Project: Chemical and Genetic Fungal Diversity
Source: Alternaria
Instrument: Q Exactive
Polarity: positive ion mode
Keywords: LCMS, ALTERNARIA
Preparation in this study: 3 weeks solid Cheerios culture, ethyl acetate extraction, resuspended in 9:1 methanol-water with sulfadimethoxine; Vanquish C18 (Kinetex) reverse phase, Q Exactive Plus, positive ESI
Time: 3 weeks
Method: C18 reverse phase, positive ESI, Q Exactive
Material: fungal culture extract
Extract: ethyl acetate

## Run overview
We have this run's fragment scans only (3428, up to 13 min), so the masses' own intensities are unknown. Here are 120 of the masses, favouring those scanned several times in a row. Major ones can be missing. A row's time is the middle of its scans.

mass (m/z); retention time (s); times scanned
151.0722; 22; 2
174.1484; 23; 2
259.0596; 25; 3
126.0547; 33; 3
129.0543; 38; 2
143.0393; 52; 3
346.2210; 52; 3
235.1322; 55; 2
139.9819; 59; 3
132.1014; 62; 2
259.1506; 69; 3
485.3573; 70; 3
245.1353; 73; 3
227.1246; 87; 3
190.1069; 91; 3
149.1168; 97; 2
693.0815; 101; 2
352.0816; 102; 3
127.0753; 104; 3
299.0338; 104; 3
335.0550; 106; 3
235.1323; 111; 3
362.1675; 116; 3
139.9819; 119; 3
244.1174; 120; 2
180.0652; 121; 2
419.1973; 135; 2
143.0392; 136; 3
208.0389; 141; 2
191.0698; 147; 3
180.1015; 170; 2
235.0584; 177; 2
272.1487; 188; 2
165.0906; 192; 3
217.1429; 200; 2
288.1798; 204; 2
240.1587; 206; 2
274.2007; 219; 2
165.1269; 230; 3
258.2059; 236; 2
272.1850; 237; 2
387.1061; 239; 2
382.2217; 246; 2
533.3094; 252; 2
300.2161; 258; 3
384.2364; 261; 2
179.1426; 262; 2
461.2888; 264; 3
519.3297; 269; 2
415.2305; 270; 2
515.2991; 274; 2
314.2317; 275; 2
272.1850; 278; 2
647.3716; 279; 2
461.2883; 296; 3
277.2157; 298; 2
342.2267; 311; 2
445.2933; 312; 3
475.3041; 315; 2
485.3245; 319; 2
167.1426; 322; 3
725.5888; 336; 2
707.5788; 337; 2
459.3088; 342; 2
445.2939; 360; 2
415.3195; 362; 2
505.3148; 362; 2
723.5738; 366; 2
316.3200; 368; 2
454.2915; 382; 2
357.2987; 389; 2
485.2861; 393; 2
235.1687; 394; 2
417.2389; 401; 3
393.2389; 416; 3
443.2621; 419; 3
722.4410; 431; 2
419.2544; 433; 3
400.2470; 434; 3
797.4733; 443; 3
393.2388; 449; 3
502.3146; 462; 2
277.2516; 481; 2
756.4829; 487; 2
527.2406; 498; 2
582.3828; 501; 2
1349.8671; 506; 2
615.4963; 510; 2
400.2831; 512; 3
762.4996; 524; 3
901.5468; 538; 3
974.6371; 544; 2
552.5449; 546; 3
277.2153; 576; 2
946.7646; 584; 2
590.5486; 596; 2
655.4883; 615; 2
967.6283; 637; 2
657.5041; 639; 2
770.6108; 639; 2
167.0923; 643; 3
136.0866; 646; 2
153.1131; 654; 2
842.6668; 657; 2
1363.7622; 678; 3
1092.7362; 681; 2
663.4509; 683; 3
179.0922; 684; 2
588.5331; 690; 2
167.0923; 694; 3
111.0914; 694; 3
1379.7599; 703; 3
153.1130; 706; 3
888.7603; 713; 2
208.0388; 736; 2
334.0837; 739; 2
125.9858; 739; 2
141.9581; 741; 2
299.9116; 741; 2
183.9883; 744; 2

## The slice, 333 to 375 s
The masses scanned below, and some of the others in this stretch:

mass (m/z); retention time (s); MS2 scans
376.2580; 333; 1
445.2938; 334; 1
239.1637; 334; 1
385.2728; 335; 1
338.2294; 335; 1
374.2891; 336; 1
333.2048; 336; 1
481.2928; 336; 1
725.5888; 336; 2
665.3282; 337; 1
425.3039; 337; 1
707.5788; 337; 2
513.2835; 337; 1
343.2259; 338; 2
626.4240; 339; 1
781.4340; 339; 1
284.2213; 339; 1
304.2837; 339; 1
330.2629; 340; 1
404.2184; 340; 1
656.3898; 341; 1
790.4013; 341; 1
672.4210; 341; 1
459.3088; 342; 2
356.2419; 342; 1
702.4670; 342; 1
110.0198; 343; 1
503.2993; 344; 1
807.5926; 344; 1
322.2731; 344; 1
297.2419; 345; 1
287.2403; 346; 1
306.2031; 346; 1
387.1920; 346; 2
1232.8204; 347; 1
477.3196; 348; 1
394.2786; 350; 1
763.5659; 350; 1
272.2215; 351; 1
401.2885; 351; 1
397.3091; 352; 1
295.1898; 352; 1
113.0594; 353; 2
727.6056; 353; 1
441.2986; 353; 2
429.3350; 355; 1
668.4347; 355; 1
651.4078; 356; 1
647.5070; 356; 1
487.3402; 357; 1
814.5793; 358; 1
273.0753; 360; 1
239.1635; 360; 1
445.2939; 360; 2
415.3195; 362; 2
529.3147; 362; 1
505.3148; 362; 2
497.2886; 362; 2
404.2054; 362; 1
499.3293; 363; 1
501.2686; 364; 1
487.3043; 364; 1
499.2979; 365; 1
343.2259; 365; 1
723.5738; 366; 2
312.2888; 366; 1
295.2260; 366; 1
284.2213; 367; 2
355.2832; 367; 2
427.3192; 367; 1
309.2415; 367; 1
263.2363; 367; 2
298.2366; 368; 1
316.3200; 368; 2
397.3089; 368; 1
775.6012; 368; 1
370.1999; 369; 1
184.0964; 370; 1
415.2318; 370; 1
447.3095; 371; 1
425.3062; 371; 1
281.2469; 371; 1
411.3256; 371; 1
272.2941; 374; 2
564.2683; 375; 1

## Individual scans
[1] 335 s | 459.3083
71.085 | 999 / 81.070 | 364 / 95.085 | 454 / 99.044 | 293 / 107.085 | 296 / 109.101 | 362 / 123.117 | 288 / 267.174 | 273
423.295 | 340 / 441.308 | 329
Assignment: Likely formula C28H42O5 ([M+H]+, ion C28H43O5+). Estimated probability 0.72.
Assigned peaks: 71.085 C5H11+ | 81.070 C6H9+ | 95.085 C7H11+ | 99.044 C5H7O2+ | 107.085 C8H11+ | 109.101 C8H13+ | 267.174 C19H23O+

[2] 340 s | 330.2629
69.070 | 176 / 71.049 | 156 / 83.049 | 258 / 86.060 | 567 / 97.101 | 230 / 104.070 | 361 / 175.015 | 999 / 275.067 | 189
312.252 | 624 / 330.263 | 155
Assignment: Likely formula C18H35NO4 ([M+H]+, ion C18H36NO4+). Estimated probability 0.98.
Assigned peaks: 69.070 C5H9+ | 71.049 C4H7O+ | 83.049 C5H7O+ | 86.060 C4H8NO+ | 97.101 C7H13+ | 104.070 C4H10NO2+ | 312.252 C18H34NO3+ (loss of H2O) | 330.263 precursor

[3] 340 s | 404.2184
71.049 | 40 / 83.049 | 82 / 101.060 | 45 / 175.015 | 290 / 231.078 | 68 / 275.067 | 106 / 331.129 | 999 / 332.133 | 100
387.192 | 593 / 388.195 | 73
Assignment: Reads as metal adduct ion. Estimated probability 0.57.

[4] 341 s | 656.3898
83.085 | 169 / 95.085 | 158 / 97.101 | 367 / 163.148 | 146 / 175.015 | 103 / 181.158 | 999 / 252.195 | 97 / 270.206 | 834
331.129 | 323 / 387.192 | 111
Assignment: Ranked ion formulas (unconfirmed): C34H59NO9P+ 0.81. The first would be C34H58NO9P as [M+H]+. Under C34H59NO9P+: fragments: 387.192 C19H32O6P+, 331.129 C15H24O6P+, 270.206 C15H28NO3+, 252.195 C15H26NO2+, 181.158 C12H21O+, 175.015 C6H8O4P+, 163.148 C12H19+, 97.101 C7H13+, 95.085 C7H11+, 83.085 C6H11+.

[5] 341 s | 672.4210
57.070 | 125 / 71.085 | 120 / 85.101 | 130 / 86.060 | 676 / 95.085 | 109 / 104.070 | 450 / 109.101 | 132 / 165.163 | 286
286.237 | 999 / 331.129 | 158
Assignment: Ranked ion formulas (unconfirmed): C35H63NO9P+ 0.62. Under C35H63NO9P+: peaks explained: 331.129 C15H24O6P+, 286.237 C16H32NO3+, 165.163 C12H21+, 109.101 C8H13+, 104.070 C4H10NO2+, 95.085 C7H11+, 86.060 C4H8NO+, 85.101 C6H13+, 71.085 C5H11+, 57.070 C4H9+.

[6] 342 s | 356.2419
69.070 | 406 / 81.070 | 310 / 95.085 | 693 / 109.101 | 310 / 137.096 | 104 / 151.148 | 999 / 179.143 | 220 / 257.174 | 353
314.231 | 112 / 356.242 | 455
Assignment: Likely formula C19H33NO5 ([M+H]+, ion C19H34NO5+). Estimated probability 0.84.
Assigned peaks: 69.070 C5H9+ | 81.070 C6H9+ | 95.085 C7H11+ | 109.101 C8H13+ | 137.096 C9H13O+ | 151.148 C11H19+ | 179.143 C12H19O+ | 257.174 C14H25O4+ (loss of C5H9NO) | 314.231 C17H32NO4+ (loss of C2H2O) | 356.242 precursor

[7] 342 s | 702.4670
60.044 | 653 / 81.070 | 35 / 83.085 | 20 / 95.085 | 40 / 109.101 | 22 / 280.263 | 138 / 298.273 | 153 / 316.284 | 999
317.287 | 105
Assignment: Small ions: 60.044 C2H6NO+. Ranked ion formulas (unconfirmed): C39H64N3O8+ 0.31.

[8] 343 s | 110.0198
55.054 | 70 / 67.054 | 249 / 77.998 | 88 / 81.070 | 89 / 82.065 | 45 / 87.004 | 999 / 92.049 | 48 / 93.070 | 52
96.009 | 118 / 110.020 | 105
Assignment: No annotation.

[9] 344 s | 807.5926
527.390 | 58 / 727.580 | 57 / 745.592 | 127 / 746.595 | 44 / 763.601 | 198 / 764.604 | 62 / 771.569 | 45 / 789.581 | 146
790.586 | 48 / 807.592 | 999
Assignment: Neutral losses: H2O to 789.581, CO2 to 763.601.

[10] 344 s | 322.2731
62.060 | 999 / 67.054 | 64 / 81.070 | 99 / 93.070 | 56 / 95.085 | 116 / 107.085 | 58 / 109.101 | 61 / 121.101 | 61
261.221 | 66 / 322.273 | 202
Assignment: A weak lead: NAE 18:3, C20H35NO2, [M+H]+. Estimated probability 0.98.
Assigned peaks: 62.060 C2H8NO+ | 67.054 C5H7+ | 81.070 C6H9+ | 93.070 C7H9+ | 95.085 C7H11+ | 107.085 C8H11+ | 109.101 C8H13+ | 261.221 C18H29O+ (loss of C2H7NO) | 322.273 precursor

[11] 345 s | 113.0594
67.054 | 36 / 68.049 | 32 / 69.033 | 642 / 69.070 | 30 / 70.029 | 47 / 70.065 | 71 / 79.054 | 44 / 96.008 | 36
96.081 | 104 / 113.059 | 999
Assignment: Small ions: 79.054 C6H7+, 70.029 C3H4NO+, 69.033 C4H5O+, 67.054 C5H7+.

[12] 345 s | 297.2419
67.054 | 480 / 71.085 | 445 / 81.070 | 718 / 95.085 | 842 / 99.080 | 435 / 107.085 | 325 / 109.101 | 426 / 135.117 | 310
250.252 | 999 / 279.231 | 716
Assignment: Ion formula C18H33O3+; adduct and structure open. Estimated probability 1.00.
Assigned peaks: 67.054 C5H7+ | 71.085 C5H11+ | 81.070 C6H9+ | 95.085 C7H11+ | 99.080 C6H11O+ | 107.085 C8H11+ | 109.101 C8H13+ | 135.117 C10H15+ | 279.231 C18H31O2+ (loss of H2O)

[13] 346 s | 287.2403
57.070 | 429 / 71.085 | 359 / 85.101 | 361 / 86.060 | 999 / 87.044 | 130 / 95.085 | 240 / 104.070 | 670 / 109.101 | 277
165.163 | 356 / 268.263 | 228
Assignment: Small ions: 87.044 C4H7O2+, 86.060 C4H8NO+, 85.101 C6H13+, 71.085 C5H11+, 57.070 C4H9+.

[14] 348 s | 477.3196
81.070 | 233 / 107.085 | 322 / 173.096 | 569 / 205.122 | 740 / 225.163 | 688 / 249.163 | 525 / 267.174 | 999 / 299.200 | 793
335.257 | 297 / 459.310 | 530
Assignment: Likely formula C28H44O6 ([M+H]+, ion C28H45O6+). Estimated probability 0.82.
Assigned peaks: 81.070 C6H9+ | 107.085 C8H11+ | 173.096 C12H13O+ | 205.122 C13H17O2+ | 225.163 C17H21+ | 249.163 C19H21+ | 299.200 C20H27O2+ | 335.257 C21H35O3+ | 459.310 C28H43O5+ (loss of H2O)

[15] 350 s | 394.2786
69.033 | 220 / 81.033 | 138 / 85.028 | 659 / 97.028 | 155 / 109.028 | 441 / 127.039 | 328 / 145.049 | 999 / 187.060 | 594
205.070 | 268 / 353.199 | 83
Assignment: Tentative composition C19H40NO7+. Estimated probability 0.59.
Chance of each structure for C19H36O7 [M+NH4]+: 21% CCCCCCCCCCCC(=O)OCC1OC(OC)C(O)C(O)C1O | 5% CCCCCCCCCCCC(=O)OC1C(OC)OC(CO)C(O)C1O | 4% CCCCCCCCCCC(=O)OCC1OC(OCC)C(O)C(O)C1O | 70% not listed
Assigned peaks: 69.033 C4H5O+ | 81.033 C5H5O+ | 85.028 C4H5O2+ | 97.028 C5H5O2+ | 109.028 C6H5O2+ | 127.039 C6H7O3+ | 145.049 C6H9O4+ | 187.060 C8H11O5+ | 205.070 C8H13O6+

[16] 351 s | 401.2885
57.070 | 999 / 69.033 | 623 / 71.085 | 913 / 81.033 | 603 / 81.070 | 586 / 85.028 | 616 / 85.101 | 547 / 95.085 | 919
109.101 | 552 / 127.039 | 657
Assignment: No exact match. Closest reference: Ascorbyl palmitate, CCCCCCCCCCCCCCCC(=O)OCC(O)C1OC(=O)C(O)=C1O ([M+H]+ 415.2690), shifted by -13.9793 (+H2 -O). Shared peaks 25, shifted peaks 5. Formula C22H40O6, [M+H]+. Suggests a carbonyl reduced to CH2. The link is tentative.
Assigned peaks: 57.070 C4H9+ | 69.033 C4H5O+ | 71.085 C5H11+ | 81.033 C5H5O+ | 81.070 C6H9+ | 85.028 C4H5O2+ | 85.101 C6H13+ | 95.085 C7H11+ | 109.101 C8H13+ | 127.039 C6H7O3+

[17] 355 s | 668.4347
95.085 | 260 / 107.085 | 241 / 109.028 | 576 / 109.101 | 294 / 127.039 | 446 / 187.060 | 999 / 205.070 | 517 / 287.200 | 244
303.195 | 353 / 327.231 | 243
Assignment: Likely formula C36H58O10 ([M+NH4]+, ion C36H62NO10+). Estimated probability 1.00.
Assigned peaks: 95.085 C7H11+ | 107.085 C8H11+ | 109.028 C6H5O2+ | 109.101 C8H13+ | 127.039 C6H7O3+ | 187.060 C8H11O5+ | 205.070 C8H13O6+ | 287.200 C19H27O2+ | 303.195 C19H27O3+ | 327.231 C22H31O2+

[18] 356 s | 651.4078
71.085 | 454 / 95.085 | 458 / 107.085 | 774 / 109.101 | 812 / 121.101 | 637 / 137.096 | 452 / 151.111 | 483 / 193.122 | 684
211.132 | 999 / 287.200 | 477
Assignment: Appears at about the same time as scan 17, and the two masses fit one molecule, C36H58O10, as [M+NH4]+ there and [M+H]+ here. So this ion is probably C36H59O10+.
Assigned peaks: 71.085 C5H11+ | 95.085 C7H11+ | 107.085 C8H11+ | 109.101 C8H13+ | 137.096 C9H13O+ | 151.111 C10H15O+ | 193.122 C12H17O2+ | 211.132 C12H19O3+ | 287.200 C19H27O2+

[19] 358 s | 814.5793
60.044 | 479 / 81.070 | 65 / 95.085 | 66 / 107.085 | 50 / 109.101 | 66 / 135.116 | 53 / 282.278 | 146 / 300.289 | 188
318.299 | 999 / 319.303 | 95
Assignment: Small ions: 135.116 C10H15+, 109.101 C8H13+, 95.085 C7H11+, 81.070 C6H9+, 60.044 C2H6NO+.

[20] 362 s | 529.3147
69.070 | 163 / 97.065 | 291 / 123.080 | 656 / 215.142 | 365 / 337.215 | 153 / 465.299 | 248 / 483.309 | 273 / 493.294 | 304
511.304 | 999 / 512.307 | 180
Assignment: Ion formula C31H45O7+; adduct and structure open. Estimated probability 1.00.
Assigned peaks: 69.070 C5H9+ | 97.065 C6H9O+ | 123.080 C8H11O+ | 215.142 C15H19O+ | 337.215 C23H29O2+ | 465.299 C30H41O4+ (loss of CH2O2 + H2O) | 483.309 C30H43O5+ (loss of CH2O2) | 493.294 C31H41O5+ (loss of 2 H2O) | 511.304 C31H43O6+ (loss of H2O)

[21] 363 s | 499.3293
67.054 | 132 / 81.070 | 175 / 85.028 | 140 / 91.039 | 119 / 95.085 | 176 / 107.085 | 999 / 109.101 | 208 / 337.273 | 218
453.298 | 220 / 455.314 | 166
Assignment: Small ions: 109.101 C8H13+, 107.085 C8H11+, 95.085 C7H11+, 91.039 C3H7O3+, 85.028 C4H5O2+, 81.070 C6H9+, 67.054 C5H7+.

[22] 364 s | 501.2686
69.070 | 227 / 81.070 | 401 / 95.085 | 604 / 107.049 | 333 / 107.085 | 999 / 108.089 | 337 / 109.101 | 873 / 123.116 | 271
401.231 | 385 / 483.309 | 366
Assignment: Tentative composition C25H41O10+. Estimated probability 0.78.
Assigned peaks: 69.070 C5H9+ | 81.070 C6H9+ | 95.085 C7H11+ | 107.049 C7H7O+ | 107.085 C8H11+ | 109.101 C8H13+ | 401.231 C24H33O5+

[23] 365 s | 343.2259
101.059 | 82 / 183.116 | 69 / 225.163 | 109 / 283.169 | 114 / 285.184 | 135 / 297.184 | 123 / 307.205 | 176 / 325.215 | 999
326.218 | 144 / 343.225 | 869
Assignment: Ion formula C22H31O3+; adduct and structure open. Estimated probability 1.00.
Assigned peaks: 101.059 C5H9O2+ | 183.116 C14H15+ | 225.163 C17H21+ | 283.169 C19H23O2+ (loss of C3H8O) | 285.184 C19H25O2+ (loss of C3H6O) | 297.184 C20H25O2+ (loss of C2H6O) | 307.205 C22H27O+ (loss of 2 H2O) | 325.215 C22H29O2+ (loss of H2O) | 343.225 precursor

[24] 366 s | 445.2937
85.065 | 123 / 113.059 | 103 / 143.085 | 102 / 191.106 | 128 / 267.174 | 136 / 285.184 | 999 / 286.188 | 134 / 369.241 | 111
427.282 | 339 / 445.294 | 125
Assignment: Ion formula C27H41O5+; adduct and structure open. Estimated probability 1.00. Likely class: Steroids and steroid derivatives.
Assigned peaks: 85.065 C5H9O+ | 113.059 C6H9O2+ | 143.085 C11H11+ | 191.106 C12H15O2+ | 267.174 C19H23O+ | 285.184 C19H25O2+ | 369.241 C24H33O3+ (loss of C3H8O2) | 427.282 C27H39O4+ (loss of H2O) | 445.294 precursor

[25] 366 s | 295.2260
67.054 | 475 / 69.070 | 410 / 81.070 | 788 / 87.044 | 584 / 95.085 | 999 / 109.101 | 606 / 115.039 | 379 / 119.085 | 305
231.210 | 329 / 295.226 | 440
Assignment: Ion formula C18H31O3+; adduct and structure open. Estimated probability 0.99.
Assigned peaks: 67.054 C5H7+ | 69.070 C5H9+ | 81.070 C6H9+ | 87.044 C4H7O2+ | 95.085 C7H11+ | 109.101 C8H13+ | 115.039 C5H7O3+ | 119.085 C9H11+ | 231.210 C17H27+ (loss of CH2O2 + H2O) | 295.226 precursor

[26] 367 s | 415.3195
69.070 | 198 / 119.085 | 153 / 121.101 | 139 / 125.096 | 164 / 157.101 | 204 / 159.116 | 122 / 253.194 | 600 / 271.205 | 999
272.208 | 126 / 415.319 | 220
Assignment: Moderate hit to diosgenin, CC1CCC2(OC1)OC1CC3C4CC=C5CC(O)CCC5(C)C4CCC3(C)C1C2C; C27H42O3 as [M+H]+. The formula is firmer than the structure. (Lipids and lipid-like molecules > Prenol lipids).
Assigned peaks: 119.085 C9H11+ | 125.096 C8H13O+ | 157.101 C12H13+ | 159.116 C12H15+ | 253.194 C19H25+ | 271.205 C19H27O+ | 415.319 precursor

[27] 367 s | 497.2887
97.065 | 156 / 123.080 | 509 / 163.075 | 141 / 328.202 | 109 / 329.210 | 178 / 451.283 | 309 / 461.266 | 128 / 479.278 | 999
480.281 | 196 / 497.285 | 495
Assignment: Ion formula C30H41O6+; adduct and structure open. Estimated probability 1.00.
Assigned peaks: 97.065 C6H9O+ | 123.080 C8H11O+ | 163.075 C10H11O2+ | 328.202 C21H28O3+• | 329.210 C21H29O3+ | 451.283 C29H39O4+ (loss of CH2O2) | 461.266 C30H37O4+ (loss of 2 H2O) | 479.278 C30H39O5+ (loss of H2O) | 497.285 precursor

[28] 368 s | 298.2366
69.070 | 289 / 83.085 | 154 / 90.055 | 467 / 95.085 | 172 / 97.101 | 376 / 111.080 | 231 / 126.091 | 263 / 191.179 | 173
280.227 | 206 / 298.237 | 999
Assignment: Ion formula C17H32NO3+; adduct and structure open. Estimated probability 1.00.
Assigned peaks: 69.070 C5H9+ | 83.085 C6H11+ | 90.055 C3H8NO2+ | 95.085 C7H11+ | 97.101 C7H13+ | 111.080 C7H11O+ | 126.091 C7H12NO+ | 191.179 C14H23+ | 280.227 C17H30NO2+ (loss of H2O) | 298.237 precursor

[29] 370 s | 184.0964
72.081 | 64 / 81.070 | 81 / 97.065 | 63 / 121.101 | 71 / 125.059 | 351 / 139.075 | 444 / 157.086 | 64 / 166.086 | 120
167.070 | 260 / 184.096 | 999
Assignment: Likely formula C9H13NO3 ([M+H]+, ion C9H14NO3+). Estimated probability 0.92.
Chance of each structure for C9H13NO3 [M+H]+: 20% 3-Aipta, CC(=O)C1=C(O)C(C(C)C)NC1=O | 80% not listed
Assigned peaks: 72.081 C4H10N+ | 81.070 C6H9+ | 97.065 C6H9O+ (loss of C3H5NO2) | 125.059 C7H9O2+ (loss of C2H5NO) | 139.075 C8H11O2+ (loss of CH3NO) | 157.086 C8H13O3+ (loss of HCN) | 166.086 C9H12NO2+ (loss of H2O) | 167.070 C9H11O3+ (loss of NH3) | 184.096 precursor

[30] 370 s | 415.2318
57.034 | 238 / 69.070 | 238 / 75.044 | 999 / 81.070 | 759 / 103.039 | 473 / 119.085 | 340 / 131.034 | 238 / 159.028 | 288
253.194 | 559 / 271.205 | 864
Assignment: Tentative composition C21H35O8+. Estimated probability 0.78.
Assigned peaks: 57.034 C3H5O+ | 69.070 C5H9+ | 75.044 C3H7O2+ | 81.070 C6H9+ | 103.039 C4H7O3+ | 119.085 C9H11+ | 131.034 C5H7O4+ | 159.028 C6H7O5+ | 253.194 C19H25+ | 271.205 C19H27O+

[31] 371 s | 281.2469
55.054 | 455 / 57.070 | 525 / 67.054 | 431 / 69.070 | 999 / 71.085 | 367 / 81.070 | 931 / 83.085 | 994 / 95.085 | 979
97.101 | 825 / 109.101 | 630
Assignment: Ion formula C18H33O2+; adduct and structure open. Estimated probability 1.00. Likely class: Fatty Acyls.
Assigned peaks: 55.054 C4H7+ | 57.070 C4H9+ | 67.054 C5H7+ | 69.070 C5H9+ | 71.085 C5H11+ | 81.070 C6H9+ | 83.085 C6H11+ | 95.085 C7H11+ | 97.101 C7H13+ | 109.101 C8H13+

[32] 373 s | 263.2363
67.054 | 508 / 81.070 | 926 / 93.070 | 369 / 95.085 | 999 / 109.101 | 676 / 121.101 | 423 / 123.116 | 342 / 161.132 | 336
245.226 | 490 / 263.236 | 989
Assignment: Ion formula C18H31O+; adduct and structure open. Estimated probability 1.00. Likely class: Fatty Acyls.
Assigned peaks: 67.054 C5H7+ | 81.070 C6H9+ | 93.070 C7H9+ | 95.085 C7H11+ | 109.101 C8H13+ | 161.132 C12H17+ | 245.226 C18H29+ (loss of H2O) | 263.236 precursor

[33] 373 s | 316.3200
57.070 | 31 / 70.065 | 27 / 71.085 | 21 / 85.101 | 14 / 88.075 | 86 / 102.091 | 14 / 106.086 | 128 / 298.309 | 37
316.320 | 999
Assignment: Ion formula C19H42NO2+; adduct and structure open. Estimated probability 1.00.
Assigned peaks: 57.070 C4H9+ | 71.085 C5H11+ | 85.101 C6H13+ | 298.309 C19H40NO+ (loss of H2O) | 316.320 precursor

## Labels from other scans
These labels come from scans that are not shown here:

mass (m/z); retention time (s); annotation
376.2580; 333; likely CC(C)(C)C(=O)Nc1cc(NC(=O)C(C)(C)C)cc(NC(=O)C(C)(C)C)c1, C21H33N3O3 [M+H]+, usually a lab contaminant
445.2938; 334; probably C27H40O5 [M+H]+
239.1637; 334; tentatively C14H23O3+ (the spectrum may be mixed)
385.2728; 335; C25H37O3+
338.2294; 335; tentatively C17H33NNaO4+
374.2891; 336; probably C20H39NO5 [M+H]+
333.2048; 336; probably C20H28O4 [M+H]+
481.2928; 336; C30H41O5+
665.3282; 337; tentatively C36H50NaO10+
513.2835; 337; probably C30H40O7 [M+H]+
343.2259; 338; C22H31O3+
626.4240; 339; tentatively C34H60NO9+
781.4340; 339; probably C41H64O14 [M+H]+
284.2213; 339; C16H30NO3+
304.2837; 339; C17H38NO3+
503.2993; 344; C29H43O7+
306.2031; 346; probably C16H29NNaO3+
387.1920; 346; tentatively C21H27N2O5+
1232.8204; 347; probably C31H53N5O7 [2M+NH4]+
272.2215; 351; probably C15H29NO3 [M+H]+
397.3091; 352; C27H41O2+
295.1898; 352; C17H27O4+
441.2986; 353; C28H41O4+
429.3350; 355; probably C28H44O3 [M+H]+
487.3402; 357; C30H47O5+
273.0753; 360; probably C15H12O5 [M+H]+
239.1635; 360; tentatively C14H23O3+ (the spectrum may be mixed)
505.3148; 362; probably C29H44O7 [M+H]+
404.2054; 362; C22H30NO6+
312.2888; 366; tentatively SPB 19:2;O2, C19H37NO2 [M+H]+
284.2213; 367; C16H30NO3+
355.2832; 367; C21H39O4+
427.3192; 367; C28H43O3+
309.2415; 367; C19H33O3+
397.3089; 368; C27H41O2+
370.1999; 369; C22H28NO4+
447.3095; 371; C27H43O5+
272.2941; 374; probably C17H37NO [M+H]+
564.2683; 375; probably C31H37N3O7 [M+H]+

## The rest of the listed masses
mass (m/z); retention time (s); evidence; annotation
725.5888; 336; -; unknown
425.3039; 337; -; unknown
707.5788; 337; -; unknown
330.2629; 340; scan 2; probably C18H35NO4 [M+H]+
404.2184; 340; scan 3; probably a metal adduct ion
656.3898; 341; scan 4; unknown
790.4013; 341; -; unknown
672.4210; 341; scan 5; unknown
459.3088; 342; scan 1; probably C28H42O5 [M+H]+
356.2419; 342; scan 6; probably C19H33NO5 [M+H]+
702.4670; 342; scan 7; unknown
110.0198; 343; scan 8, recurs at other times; unknown (perhaps background, or a peak's tail)
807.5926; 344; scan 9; unknown
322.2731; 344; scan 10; tentatively NAE 18:3, C20H35NO2 [M+H]+
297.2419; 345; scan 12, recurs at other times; C18H33O3+ (perhaps background, or a peak's tail)
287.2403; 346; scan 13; unknown
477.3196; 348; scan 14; probably C28H44O6 [M+H]+
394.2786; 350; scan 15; tentatively C19H40NO7+
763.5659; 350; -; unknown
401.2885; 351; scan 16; probably C22H40O6 [M+H]+
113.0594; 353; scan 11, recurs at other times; unknown (perhaps background, or a peak's tail)
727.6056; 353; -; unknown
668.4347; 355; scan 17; probably C36H58O10 [M+NH4]+
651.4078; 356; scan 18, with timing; probably [M+H]+ of the molecule that gives 668.4347 (C36H58O10)
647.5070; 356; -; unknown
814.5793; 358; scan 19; unknown
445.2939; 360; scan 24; C27H41O5+
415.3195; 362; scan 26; tentatively diosgenin or an isomer, C27H42O3 [M+H]+
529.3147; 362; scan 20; C31H45O7+
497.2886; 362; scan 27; C30H41O6+
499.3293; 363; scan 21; unknown
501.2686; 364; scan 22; tentatively C25H41O10+
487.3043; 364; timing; probably [M+H-H2O]+ of the molecule that gives 505.3148 (C29H44O7)
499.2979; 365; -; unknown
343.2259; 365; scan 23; C22H31O3+
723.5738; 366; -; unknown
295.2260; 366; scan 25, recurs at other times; C18H31O3+ (perhaps background, or a peak's tail)
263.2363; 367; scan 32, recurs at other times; C18H31O+ (perhaps background, or a peak's tail)
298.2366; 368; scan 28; C17H32NO3+
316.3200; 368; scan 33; C19H42NO2+
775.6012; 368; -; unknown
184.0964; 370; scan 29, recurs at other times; probably C9H13NO3 [M+H]+ (perhaps background, or a peak's tail)
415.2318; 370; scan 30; tentatively C21H35O8+
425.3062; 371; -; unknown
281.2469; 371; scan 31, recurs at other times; C18H33O2+ (perhaps background, or a peak's tail)
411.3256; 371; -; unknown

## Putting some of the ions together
- At 355 s, 2 masses probably come from one molecule, C36H58O10: 668.4347 [M+NH4]+ and 651.4078 [M+H]+.
- At 362 s, 2 masses probably come from one molecule, C29H44O7: 505.3148 [M+H]+ and 487.3043 [M+H-H2O]+.